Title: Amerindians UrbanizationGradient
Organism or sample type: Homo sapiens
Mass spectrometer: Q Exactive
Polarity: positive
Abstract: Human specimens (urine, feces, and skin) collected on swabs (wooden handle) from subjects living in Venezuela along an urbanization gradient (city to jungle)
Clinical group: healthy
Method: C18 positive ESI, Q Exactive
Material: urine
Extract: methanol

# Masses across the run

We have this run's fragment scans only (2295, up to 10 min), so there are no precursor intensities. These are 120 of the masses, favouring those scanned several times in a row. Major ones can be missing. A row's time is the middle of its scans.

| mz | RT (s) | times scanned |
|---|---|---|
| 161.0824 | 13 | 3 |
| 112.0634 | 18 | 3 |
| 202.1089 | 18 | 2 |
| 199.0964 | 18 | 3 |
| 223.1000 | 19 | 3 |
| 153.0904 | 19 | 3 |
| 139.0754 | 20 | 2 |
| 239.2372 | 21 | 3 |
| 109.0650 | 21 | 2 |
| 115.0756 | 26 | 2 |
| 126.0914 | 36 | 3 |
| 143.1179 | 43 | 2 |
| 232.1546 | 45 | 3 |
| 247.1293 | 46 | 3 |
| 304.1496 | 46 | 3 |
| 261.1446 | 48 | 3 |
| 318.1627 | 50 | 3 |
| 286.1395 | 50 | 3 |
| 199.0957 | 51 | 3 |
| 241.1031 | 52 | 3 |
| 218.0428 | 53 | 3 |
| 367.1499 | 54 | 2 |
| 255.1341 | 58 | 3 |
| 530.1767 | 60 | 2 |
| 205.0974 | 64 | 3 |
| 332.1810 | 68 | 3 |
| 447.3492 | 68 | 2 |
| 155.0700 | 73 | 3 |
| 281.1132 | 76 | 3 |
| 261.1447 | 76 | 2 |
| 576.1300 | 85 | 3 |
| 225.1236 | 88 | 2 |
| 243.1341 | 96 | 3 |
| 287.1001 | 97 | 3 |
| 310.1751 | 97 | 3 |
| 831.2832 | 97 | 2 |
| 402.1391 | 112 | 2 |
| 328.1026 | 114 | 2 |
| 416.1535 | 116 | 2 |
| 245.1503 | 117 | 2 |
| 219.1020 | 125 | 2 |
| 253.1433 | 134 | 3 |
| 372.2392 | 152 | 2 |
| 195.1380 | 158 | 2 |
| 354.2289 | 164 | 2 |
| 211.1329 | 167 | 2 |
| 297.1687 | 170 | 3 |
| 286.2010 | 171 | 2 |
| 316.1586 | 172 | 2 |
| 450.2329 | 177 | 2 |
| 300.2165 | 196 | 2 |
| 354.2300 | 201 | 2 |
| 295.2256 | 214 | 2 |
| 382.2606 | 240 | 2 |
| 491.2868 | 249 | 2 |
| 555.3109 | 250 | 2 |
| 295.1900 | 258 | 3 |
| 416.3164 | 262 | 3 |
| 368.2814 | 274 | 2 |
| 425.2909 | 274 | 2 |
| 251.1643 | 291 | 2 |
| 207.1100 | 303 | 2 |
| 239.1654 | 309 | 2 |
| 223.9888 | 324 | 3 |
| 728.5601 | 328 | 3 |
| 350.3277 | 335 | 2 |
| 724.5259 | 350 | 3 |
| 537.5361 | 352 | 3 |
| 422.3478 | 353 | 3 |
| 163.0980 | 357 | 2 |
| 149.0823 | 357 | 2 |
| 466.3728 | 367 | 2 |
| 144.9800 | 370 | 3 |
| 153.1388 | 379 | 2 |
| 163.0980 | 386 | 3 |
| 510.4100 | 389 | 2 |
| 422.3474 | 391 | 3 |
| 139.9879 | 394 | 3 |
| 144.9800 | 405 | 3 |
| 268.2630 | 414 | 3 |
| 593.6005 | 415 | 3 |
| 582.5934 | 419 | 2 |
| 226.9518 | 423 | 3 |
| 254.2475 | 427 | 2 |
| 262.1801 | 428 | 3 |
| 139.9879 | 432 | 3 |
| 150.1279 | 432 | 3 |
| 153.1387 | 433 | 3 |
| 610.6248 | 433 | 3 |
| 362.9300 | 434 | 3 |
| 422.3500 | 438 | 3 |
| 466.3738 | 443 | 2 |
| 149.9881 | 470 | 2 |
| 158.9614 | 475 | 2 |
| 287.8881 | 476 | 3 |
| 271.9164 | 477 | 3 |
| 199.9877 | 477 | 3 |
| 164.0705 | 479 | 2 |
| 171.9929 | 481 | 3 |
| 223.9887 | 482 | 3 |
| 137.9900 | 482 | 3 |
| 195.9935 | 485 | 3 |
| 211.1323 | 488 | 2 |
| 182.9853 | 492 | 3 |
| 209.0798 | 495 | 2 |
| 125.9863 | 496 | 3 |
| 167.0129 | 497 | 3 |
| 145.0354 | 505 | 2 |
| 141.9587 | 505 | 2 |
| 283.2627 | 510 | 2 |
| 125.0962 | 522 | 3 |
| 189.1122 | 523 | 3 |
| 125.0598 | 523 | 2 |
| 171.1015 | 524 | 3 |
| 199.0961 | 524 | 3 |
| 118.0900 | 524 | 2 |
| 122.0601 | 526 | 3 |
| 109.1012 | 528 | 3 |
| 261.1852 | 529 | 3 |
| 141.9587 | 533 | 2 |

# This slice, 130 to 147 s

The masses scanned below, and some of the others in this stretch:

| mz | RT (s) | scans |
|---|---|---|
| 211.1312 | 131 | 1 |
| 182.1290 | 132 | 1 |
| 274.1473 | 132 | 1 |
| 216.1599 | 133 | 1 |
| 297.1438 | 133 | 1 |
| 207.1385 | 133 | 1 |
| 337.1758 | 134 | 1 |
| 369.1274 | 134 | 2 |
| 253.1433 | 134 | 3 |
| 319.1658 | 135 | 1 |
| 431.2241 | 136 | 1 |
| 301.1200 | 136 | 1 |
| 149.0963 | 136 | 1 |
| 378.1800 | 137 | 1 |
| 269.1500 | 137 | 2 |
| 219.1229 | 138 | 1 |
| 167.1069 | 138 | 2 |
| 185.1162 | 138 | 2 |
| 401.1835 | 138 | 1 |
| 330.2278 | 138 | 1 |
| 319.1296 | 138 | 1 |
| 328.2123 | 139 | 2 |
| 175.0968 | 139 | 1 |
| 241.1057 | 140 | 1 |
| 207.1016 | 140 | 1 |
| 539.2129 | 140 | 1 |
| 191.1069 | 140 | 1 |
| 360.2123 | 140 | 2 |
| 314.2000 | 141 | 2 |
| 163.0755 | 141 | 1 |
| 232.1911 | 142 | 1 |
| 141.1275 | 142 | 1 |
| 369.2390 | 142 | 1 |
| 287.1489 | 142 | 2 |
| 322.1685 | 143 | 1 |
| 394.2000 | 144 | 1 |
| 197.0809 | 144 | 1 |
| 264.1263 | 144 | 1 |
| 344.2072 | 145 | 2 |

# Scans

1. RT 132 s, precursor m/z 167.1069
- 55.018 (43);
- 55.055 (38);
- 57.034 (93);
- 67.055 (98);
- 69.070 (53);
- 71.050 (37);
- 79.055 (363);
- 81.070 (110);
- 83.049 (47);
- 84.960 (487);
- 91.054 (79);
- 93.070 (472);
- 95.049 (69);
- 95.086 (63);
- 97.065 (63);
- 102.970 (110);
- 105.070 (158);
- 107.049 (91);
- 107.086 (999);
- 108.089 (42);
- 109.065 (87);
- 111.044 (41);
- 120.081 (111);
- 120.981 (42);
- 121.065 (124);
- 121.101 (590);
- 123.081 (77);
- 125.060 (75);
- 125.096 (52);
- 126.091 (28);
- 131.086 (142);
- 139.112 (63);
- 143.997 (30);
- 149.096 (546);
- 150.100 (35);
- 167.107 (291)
The ion is best explained as C10H15O2+.
Annotated peaks:
55.018 = C3H3O+
57.034 = C3H5O+
67.055 = C5H7+
69.070 = C5H9+ (C5H6O2 lost)
79.055 = C6H7+ (C4H8O2 lost)
81.070 = C6H9+ (C4H6O2 lost)
83.049 = C5H7O+ (C5H8O lost)
91.054 = C7H7+ (C3H8O2 lost)
93.070 = C7H9+ (C3H6O2 lost)
95.049 = C6H7O+ (C4H8O lost)
95.086 = C7H11+ (C3H4O2 lost)
97.065 = C6H9O+ (C4H6O lost)
105.070 = C8H9+ (C2H6O2 lost)
107.049 = C7H7O+ (C3H8O lost)
107.086 = C8H11+ (C2H4O2 lost)
109.065 = C7H9O+ (C3H6O lost)
111.044 = C6H7O2+ (C4H8 lost)
121.065 = C8H9O+ (C2H6O lost)
121.101 = C9H13+ (CH2O2 lost)
123.081 = C8H11O+ (C2H4O lost)
125.060 = C7H9O2+ (C3H6 lost)
125.096 = C8H13O+ (C2H2O lost)
131.086 = C10H11+ (2 H2O lost)
139.112 = C9H15O+ (CO lost)
149.096 = C10H13O+ (H2O lost)
167.107 = C10H15O2+ (precursor)

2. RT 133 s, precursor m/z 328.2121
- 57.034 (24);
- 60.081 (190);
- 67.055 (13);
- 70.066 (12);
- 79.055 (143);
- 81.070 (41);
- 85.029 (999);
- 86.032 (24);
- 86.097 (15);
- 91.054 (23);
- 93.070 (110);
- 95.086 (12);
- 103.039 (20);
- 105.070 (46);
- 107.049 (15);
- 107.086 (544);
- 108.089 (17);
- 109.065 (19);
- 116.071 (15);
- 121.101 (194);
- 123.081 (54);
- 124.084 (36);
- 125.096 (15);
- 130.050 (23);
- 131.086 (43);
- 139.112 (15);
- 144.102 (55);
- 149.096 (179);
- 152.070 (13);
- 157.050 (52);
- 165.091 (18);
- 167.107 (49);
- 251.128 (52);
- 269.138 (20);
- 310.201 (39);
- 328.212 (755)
Lipid: CAR 10:2;O (C17H29NO5, [M+H]+).
Annotated peaks:
60.081 = C3H10N+
79.055 = C6H7+
81.070 = C6H9+
85.029 = C4H5O2+
93.070 = C7H9+
105.070 = C8H9+
107.086 = C8H11+
121.101 = C9H13+
123.081 = C8H11O+
131.086 = C10H11+
144.102 = C7H14NO2+
149.096 = C10H13O+
157.050 = C7H9O4+
167.107 = C10H15O2+
251.128 = C14H19O4+
328.212 = C17H30NO5+ (precursor)

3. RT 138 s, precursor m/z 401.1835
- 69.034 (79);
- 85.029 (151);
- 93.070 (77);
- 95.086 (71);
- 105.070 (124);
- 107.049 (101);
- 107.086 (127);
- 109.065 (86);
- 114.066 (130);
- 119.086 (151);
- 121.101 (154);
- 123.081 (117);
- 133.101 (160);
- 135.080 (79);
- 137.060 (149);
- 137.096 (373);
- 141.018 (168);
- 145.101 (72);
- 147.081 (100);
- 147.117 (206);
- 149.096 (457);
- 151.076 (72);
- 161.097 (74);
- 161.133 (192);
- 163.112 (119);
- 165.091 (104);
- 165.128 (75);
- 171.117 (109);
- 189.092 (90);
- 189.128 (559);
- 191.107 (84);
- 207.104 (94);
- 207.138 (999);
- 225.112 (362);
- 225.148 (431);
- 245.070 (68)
Ion C19H29O9+, likely [M+H]+ of C19H28O9; structure open.
Annotated peaks:
69.034 = C4H5O+
85.029 = C4H5O2+
93.070 = C7H9+
95.086 = C7H11+
105.070 = C8H9+
107.049 = C7H7O+
107.086 = C8H11+
109.065 = C7H9O+
119.086 = C9H11+
121.101 = C9H13+
123.081 = C8H11O+
133.101 = C10H13+
135.080 = C9H11O+
137.060 = C8H9O2+
137.096 = C9H13O+
141.018 = C6H5O4+
145.101 = C11H13+
147.081 = C10H11O+
147.117 = C11H15+
149.096 = C10H13O+
151.076 = C9H11O2+
161.097 = C11H13O+
161.133 = C12H17+
163.112 = C11H15O+
165.091 = C10H13O2+
165.128 = C11H17O+
171.117 = C13H15+
189.128 = C13H17O+
191.107 = C12H15O2+
207.138 = C13H19O2+
225.112 = C12H17O4+
225.148 = C13H21O3+

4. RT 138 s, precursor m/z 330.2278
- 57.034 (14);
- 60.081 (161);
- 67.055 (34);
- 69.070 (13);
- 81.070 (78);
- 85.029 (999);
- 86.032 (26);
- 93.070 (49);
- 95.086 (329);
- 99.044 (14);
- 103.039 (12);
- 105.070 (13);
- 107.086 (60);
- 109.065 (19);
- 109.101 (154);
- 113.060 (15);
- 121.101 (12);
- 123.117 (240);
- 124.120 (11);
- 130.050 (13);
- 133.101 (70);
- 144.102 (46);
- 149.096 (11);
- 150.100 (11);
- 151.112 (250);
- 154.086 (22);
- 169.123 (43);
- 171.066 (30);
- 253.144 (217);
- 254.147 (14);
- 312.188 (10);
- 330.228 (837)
[M+H]+ of CAR 10:1;O, C17H31NO5 (rule-based lipid annotation). Only the carbons, unsaturation and extra oxygens of the chain are known.
Annotated peaks:
60.081 = C3H10N+
81.070 = C6H9+
85.029 = C4H5O2+
93.070 = C7H9+
95.086 = C7H11+
107.086 = C8H11+
109.101 = C8H13+
123.117 = C9H15+
133.101 = C10H13+
144.102 = C7H14NO2+
151.112 = C10H15O+
169.123 = C10H17O2+
253.144 = C14H21O4+
330.228 = C17H32NO5+ (precursor)

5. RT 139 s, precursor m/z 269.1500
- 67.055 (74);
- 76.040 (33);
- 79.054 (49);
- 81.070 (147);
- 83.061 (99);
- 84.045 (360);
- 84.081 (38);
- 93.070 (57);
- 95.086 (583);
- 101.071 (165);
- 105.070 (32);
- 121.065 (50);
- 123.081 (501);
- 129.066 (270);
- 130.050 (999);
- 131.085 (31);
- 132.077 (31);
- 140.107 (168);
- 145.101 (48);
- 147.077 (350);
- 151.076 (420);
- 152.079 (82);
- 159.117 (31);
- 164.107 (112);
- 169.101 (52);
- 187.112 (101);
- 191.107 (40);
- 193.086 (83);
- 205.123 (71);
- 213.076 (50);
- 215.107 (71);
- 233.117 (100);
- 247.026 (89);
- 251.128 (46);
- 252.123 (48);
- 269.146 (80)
Ion C13H21N2O4+, likely [M+H]+ of C13H20N2O4; structure open.
Annotated peaks:
67.055 = C5H7+
79.054 = C6H7+
81.070 = C6H9+
83.061 = C4H7N2+
84.045 = C4H6NO+
93.070 = C7H9+
95.086 = C7H11+
101.071 = C4H9N2O+
121.065 = C8H9O+
123.081 = C8H11O+
129.066 = C5H9N2O2+
130.050 = C5H8NO3+
140.107 = C8H14NO+
145.101 = C11H13+
147.077 = C5H11N2O3+
151.076 = C9H11O2+
164.107 = C10H14NO+
191.107 = C12H15O2+ (CH6N2O2 lost)
193.086 = C11H13O3+ (C2H8N2O lost)
252.123 = C13H18NO4+ (NH3 lost)

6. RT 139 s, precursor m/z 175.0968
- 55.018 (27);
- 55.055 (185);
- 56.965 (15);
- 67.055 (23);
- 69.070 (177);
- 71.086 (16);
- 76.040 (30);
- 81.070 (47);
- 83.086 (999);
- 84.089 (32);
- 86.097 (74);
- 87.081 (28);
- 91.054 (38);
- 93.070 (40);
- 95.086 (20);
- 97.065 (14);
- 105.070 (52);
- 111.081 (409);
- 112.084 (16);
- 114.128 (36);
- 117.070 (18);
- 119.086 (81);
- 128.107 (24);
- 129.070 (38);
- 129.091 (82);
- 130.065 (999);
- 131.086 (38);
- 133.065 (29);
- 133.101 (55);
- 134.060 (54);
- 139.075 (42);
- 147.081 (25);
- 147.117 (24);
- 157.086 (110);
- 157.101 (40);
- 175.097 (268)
Level 3: C8H14O4 | [M+H]+ | Suberic acid or isomer | O=C(O)CCCCCCC(=O)O.
Annotated peaks:
55.018 = C3H3O+
55.055 = C4H7+
67.055 = C5H7+
69.070 = C5H9+
83.086 = C6H11+ (C2H4O4 lost)
87.081 = C5H11O+ (C3H4O3 lost)
93.070 = C7H9+
95.086 = C7H11+ (CH4O4 lost)
97.065 = C6H9O+ (C2H6O3 lost)
111.081 = C7H11O+ (CH2O2 + H2O lost)
129.091 = C7H13O2+ (CH2O2 lost)
139.075 = C8H11O2+ (2 H2O lost)
157.086 = C8H13O3+ (H2O lost)
175.097 = C8H15O4+ (precursor)

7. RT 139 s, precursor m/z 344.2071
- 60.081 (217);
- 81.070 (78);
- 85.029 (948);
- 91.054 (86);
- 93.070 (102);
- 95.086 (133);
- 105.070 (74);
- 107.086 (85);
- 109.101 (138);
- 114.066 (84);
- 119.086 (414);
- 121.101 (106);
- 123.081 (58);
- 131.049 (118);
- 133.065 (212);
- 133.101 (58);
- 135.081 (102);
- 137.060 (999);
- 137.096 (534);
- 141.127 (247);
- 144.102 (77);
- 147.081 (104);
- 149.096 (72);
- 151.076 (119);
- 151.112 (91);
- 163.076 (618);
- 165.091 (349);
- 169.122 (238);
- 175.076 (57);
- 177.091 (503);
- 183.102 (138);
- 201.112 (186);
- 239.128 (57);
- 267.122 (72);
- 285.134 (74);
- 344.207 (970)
[M+H]+ of CAR 10:2;O2, C17H29NO6 (rule-based lipid annotation). The places of the oxygens and of any double bond are not determined.
Annotated peaks:
60.081 = C3H10N+
81.070 = C6H9+
85.029 = C4H5O2+
91.054 = C7H7+
93.070 = C7H9+
95.086 = C7H11+
105.070 = C8H9+
107.086 = C8H11+
109.101 = C8H13+
119.086 = C9H11+
121.101 = C9H13+
123.081 = C8H11O+
131.049 = C9H7O+
133.065 = C9H9O+
133.101 = C10H13+
135.081 = C9H11O+
137.060 = C8H9O2+
137.096 = C9H13O+
141.127 = C9H17O+
144.102 = C7H14NO2+
147.081 = C10H11O+
149.096 = C10H13O+
151.076 = C9H11O2+
151.112 = C10H15O+
163.076 = C10H11O2+
165.091 = C10H13O2+
169.122 = C10H17O2+
175.076 = C11H11O2+
177.091 = C11H13O2+
183.102 = C10H15O3+
201.112 = C10H17O4+
239.128 = C13H19O4+
267.122 = C14H19O5+
285.134 = C14H21O6+ (C3H9N lost)
344.207 = C17H30NO6+ (precursor)

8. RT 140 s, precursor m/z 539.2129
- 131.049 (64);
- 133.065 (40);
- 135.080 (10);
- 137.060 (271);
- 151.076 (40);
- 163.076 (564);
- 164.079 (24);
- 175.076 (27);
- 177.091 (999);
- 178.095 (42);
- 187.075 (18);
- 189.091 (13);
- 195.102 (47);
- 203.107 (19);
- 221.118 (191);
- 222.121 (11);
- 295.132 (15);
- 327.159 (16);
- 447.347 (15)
Composition C26H35O12+; not identified further.
Annotated peaks:
131.049 = C9H7O+
133.065 = C9H9O+
137.060 = C8H9O2+
163.076 = C10H11O2+
177.091 = C11H13O2+
195.102 = C11H15O3+
221.118 = C13H17O3+

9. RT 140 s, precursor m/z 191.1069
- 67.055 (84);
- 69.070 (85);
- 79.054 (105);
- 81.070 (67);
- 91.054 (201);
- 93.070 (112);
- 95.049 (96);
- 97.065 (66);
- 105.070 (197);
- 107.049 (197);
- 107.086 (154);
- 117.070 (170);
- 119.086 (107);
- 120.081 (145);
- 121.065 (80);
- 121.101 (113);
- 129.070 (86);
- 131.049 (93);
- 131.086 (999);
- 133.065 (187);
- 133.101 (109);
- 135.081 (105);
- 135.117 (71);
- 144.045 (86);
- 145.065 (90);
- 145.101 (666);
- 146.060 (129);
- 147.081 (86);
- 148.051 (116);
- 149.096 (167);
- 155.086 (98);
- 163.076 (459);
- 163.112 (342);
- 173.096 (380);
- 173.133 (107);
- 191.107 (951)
The ion is best explained as C12H15O2+.
Annotated peaks:
67.055 = C5H7+
69.070 = C5H9+
79.054 = C6H7+
81.070 = C6H9+
91.054 = C7H7+
93.070 = C7H9+ (C5H6O2 lost)
95.049 = C6H7O+ (C6H8O lost)
97.065 = C6H9O+ (C6H6O lost)
105.070 = C8H9+ (C4H6O2 lost)
107.049 = C7H7O+ (C5H8O lost)
107.086 = C8H11+ (C4H4O2 lost)
117.070 = C9H9+ (C3H6O2 lost)
119.086 = C9H11+ (C3H4O2 lost)
121.065 = C8H9O+ (C4H6O lost)
121.101 = C9H13+ (C3H2O2 lost)
129.070 = C10H9+ (C2H6O2 lost)
131.049 = C9H7O+ (C3H8O lost)
131.086 = C10H11+ (C2H4O2 lost)
133.065 = C9H9O+ (C3H6O lost)
133.101 = C10H13+ (C2H2O2 lost)
135.081 = C9H11O+ (C3H4O lost)
135.117 = C10H15+ (C2O2 lost)
145.065 = C10H9O+ (C2H6O lost)
145.101 = C11H13+ (CH2O2 lost)
147.081 = C10H11O+ (C2H4O lost)
149.096 = C10H13O+ (C2H2O lost)
155.086 = C12H11+ (2 H2O lost)
163.076 = C10H11O2+ (C2H4 lost)
163.112 = C11H15O+ (CO lost)
173.096 = C12H13O+ (H2O lost)
191.107 = C12H15O2+ (precursor)

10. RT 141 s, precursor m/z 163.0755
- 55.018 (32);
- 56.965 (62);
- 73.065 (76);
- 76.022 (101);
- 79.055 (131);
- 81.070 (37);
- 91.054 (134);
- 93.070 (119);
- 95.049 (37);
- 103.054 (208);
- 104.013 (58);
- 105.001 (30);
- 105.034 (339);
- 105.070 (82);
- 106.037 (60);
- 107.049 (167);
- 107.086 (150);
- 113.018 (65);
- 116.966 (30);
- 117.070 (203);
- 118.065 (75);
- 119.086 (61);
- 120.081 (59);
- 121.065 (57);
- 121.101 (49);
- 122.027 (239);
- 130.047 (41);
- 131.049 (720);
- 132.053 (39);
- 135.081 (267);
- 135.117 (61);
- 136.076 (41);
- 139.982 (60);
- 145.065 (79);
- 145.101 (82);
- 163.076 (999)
Composition C10H11O2+; not identified further.
Annotated peaks:
55.018 = C3H3O+
79.055 = C6H7+ (C4H4O2 lost)
81.070 = C6H9+ (C4H2O2 lost)
91.054 = C7H7+ (C3H4O2 lost)
93.070 = C7H9+ (C3H2O2 lost)
95.049 = C6H7O+ (C4H4O lost)
103.054 = C8H7+ (C2H4O2 lost)
105.034 = C7H5O+ (C3H6O lost)
105.070 = C8H9+ (C2H2O2 lost)
107.049 = C7H7O+ (C3H4O lost)
107.086 = C8H11+ (C2O2 lost)
117.070 = C9H9+ (CH2O2 lost)
119.086 = C9H11+ (CO2 lost)
121.065 = C8H9O+ (C2H2O lost)
131.049 = C9H7O+ (CH4O lost)
135.081 = C9H11O+ (CO lost)
145.065 = C10H9O+ (H2O lost)
163.076 = C10H11O2+ (precursor)

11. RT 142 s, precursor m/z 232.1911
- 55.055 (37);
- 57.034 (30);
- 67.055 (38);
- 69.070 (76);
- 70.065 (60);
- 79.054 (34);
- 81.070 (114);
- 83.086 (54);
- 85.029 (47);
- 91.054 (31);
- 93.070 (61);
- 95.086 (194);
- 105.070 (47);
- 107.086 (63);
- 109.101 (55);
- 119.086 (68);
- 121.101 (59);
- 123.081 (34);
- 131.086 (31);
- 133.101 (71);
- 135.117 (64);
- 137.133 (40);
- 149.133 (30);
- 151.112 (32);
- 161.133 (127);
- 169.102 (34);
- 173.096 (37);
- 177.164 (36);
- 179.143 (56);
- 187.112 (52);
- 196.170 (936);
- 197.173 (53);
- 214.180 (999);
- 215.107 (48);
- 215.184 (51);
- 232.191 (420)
Ion C12H26NO3+, likely [M+H]+ of C12H25NO3; structure open.
Annotated peaks:
69.070 = C5H9+
70.065 = C4H8N+
81.070 = C6H9+
83.086 = C6H11+
85.029 = C4H5O2+
93.070 = C7H9+
95.086 = C7H11+
105.070 = C8H9+
107.086 = C8H11+
109.101 = C8H13+
119.086 = C9H11+
121.101 = C9H13+
133.101 = C10H13+
135.117 = C10H15+
161.133 = C12H17+
179.143 = C12H19O+ (2 H2O + NH3 lost)
196.170 = C12H22NO+ (2 H2O lost)
214.180 = C12H24NO2+ (H2O lost)
232.191 = C12H26NO3+ (precursor)

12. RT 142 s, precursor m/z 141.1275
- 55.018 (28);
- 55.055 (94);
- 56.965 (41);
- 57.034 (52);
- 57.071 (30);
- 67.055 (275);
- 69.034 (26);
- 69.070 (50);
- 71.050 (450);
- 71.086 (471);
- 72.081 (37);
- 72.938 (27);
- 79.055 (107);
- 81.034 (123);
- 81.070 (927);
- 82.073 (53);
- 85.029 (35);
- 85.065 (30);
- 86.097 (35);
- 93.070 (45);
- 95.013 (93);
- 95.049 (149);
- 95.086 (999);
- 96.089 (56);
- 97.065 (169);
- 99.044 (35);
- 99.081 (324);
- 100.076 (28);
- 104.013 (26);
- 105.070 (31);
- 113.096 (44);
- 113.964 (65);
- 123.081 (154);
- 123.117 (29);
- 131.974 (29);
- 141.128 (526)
Composition C9H17O+; not identified further. May be an in-source fragment.
Annotated peaks:
55.055 = C4H7+ (C5H10O lost)
57.034 = C3H5O+ (C6H12 lost)
67.055 = C5H7+ (C4H10O lost)
69.070 = C5H9+ (C4H8O lost)
71.050 = C4H7O+ (C5H10 lost)
71.086 = C5H11+ (C4H6O lost)
79.055 = C6H7+
81.070 = C6H9+ (C3H8O lost)
93.070 = C7H9+
95.086 = C7H11+ (C2H6O lost)
97.065 = C6H9O+ (C3H8 lost)
99.081 = C6H11O+ (C3H6 lost)
113.096 = C7H13O+ (C2H4 lost)
141.128 = C9H17O+ (precursor)

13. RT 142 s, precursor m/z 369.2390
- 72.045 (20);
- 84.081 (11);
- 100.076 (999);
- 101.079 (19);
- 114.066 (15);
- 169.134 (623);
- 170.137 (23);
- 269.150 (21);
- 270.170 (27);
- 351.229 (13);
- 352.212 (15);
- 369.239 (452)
Ion formula probably C19H33N2O5+.
Annotated peaks:
100.076 = C5H10NO+
169.134 = C9H17N2O+
369.239 = C19H33N2O5+ (precursor)

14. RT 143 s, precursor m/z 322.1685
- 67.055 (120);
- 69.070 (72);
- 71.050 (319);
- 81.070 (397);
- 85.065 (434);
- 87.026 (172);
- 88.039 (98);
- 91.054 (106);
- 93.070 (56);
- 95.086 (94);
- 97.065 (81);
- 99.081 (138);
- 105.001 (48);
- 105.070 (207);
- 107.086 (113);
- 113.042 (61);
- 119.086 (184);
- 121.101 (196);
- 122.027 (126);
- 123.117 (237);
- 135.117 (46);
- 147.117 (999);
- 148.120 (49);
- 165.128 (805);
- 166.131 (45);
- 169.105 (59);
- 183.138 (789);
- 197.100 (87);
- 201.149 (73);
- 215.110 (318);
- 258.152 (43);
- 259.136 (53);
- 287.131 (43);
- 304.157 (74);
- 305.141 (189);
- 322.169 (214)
Ion C14H28NO5S+, likely [M+H]+ of C14H27NO5S; structure open. Likely class: Carboxylic acids and derivatives.
Annotated peaks:
67.055 = C5H7+
69.070 = C5H9+
71.050 = C4H7O+
81.070 = C6H9+
85.065 = C5H9O+
87.026 = C4H7S+
88.039 = C3H6NO2+
91.054 = C7H7+
93.070 = C7H9+
95.086 = C7H11+
97.065 = C6H9O+
99.081 = C6H11O+
105.001 = C3H5O2S+
105.070 = C8H9+
107.086 = C8H11+
113.042 = C6H9S+
119.086 = C9H11+
121.101 = C9H13+
122.027 = C3H8NO2S+
123.117 = C9H15+
135.117 = C10H15+
147.117 = C11H15+
165.128 = C11H17O+
169.105 = C10H17S+
183.138 = C11H19O2+
197.100 = C11H17OS+
201.149 = C11H21O3+
215.110 = C11H19O2S+
258.152 = C13H24NO2S+ (CH2O2 + H2O lost)
259.136 = C13H23O3S+ (CH5NO2 lost)
287.131 = C14H23O4S+ (H2O + NH3 lost)
304.157 = C14H26NO4S+ (H2O lost)
305.141 = C14H25O5S+ (NH3 lost)
322.169 = C14H28NO5S+ (precursor)

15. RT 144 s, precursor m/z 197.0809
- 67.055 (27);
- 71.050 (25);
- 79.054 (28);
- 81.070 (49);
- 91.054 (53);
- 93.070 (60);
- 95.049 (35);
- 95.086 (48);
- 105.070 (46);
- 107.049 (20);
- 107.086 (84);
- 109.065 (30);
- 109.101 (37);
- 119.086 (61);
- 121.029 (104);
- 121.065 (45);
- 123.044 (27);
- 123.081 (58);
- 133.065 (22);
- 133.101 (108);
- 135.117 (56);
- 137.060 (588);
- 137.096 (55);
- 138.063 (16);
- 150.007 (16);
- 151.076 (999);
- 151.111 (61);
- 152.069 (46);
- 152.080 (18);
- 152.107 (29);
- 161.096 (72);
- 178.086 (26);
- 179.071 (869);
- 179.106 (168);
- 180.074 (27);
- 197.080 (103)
Ion C10H13O4+, likely [M+H]+ of C10H12O4; structure open.
Candidates for C10H12O4 [M+H]+, with the chance of each:
Xanthoxylin, COc1cc(O)c(C(C)=O)c(OC)c1, p=7%
3-(3-hydroxy-5-methoxyphenyl)propanoic acid, COc1cc(O)cc(CCC(=O)O)c1, p=4%
2-acetyl-2,3,4,5-tetrahydrooxonine-6,9-dione, CC(=O)C1CCCC(=O)C=CC(=O)O1, p=4%
COC1=C(CO)C(=O)C(C)=C(C)C1=O, p=3%
2-(3,5-dimethoxyphenyl)acetic acid, COc1cc(CC(=O)O)cc(OC)c1, p=3%
not listed, p=79%
Annotated peaks:
81.070 = C6H9+
91.054 = C7H7+
93.070 = C7H9+
95.086 = C7H11+
105.070 = C8H9+ (C2H4O4 lost)
107.086 = C8H11+ (C2H2O4 lost)
119.086 = C9H11+ (CH2O4 lost)
121.029 = C7H5O2+ (C3H8O2 lost)
121.065 = C8H9O+ (C2H4O3 lost)
123.081 = C8H11O+ (C2H2O3 lost)
137.060 = C8H9O2+ (C2H4O2 lost)
151.076 = C9H11O2+ (CH2O2 lost)
179.071 = C10H11O3+ (H2O lost)
197.080 = C10H13O4+ (precursor)

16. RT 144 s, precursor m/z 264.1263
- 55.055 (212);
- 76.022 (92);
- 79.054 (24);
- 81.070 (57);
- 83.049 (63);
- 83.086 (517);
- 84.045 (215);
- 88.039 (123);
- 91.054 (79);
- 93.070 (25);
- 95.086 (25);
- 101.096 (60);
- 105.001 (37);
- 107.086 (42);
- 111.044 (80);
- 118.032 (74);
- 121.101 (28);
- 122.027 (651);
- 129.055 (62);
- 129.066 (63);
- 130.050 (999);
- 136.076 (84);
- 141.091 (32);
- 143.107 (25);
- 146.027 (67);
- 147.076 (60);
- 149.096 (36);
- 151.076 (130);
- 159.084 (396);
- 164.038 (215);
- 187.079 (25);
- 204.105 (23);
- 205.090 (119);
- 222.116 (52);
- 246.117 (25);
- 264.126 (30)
Ion C11H22NO4S+, likely [M+H]+ of C11H21NO4S; structure open. Likely class: Carboxylic acids and derivatives.
Annotated peaks:
55.055 = C4H7+
76.022 = C2H6NS+
81.070 = C6H9+
83.049 = C5H7O+
83.086 = C6H11+
84.045 = C4H6NO+
88.039 = C3H6NO2+
91.054 = C7H7+
101.096 = C6H13O+
107.086 = C8H11+
111.044 = C6H7O2+
118.032 = C4H8NOS+
122.027 = C3H8NO2S+
129.055 = C6H9O3+
130.050 = C5H8NO3+
136.076 = C8H10NO+
146.027 = C5H8NO2S+
151.076 = C9H11O2+
159.084 = C8H15OS+
164.038 = C5H10NO3S+
205.090 = C9H17O3S+ (C2H5NO lost)
222.116 = C9H20NO3S+ (C2H2O lost)
264.126 = C11H22NO4S+ (precursor)

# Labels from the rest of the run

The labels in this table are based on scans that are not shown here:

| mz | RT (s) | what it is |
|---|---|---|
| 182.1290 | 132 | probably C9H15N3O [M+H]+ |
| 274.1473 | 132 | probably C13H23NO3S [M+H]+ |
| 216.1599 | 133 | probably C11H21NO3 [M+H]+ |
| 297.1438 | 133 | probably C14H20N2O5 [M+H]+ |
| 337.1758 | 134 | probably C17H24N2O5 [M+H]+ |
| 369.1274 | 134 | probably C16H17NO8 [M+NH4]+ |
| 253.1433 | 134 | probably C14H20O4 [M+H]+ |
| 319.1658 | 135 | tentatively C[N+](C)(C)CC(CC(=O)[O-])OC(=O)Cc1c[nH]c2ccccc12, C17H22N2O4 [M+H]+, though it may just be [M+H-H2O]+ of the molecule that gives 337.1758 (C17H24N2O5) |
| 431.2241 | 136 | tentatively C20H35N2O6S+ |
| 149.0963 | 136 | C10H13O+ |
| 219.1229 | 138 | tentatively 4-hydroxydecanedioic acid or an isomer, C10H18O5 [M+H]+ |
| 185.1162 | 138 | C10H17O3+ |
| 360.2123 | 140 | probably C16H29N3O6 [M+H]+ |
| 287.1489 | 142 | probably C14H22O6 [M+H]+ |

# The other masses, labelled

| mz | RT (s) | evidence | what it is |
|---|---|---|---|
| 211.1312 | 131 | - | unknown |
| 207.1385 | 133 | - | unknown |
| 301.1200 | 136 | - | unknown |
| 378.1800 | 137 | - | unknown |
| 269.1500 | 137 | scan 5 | probably C13H20N2O4 [M+H]+ |
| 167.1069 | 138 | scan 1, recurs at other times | C10H15O2+ (perhaps background, or a peak's tail) |
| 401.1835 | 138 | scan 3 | probably C19H28O9 [M+H]+ |
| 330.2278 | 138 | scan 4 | CAR 10:1;O, C17H31NO5 [M+H]+ |
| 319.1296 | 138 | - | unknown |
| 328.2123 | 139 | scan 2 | CAR 10:2;O, C17H29NO5 [M+H]+ |
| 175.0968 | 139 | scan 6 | tentatively Suberic acid or an isomer, C8H14O4 [M+H]+ |
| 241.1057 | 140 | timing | probably [M+Na]+ of the molecule that gives 219.1229 (tentatively 4-hydroxydecanedioic acid or an isomer) |
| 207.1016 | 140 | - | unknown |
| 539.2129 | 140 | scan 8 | C26H35O12+ |
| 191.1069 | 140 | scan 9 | C12H15O2+ |
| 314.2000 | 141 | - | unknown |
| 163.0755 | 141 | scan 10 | C10H11O2+ |
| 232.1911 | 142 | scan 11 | probably C12H25NO3 [M+H]+ |
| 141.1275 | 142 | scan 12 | C9H17O+ |
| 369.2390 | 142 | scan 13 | tentatively C19H33N2O5+ |
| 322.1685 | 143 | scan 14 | probably C14H27NO5S [M+H]+ |
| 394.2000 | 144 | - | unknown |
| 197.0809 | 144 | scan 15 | probably C10H12O4 [M+H]+ |
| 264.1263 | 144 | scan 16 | probably C11H21NO4S [M+H]+ |
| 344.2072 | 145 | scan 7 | CAR 10:2;O2, C17H29NO6 [M+H]+ |

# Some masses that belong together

- At 138 s, 2 masses probably come from one molecule, tentatively 4-hydroxydecanedioic acid or an isomer (C10H18O5): 219.1229 [M+H]+ and 241.1057 [M+Na]+.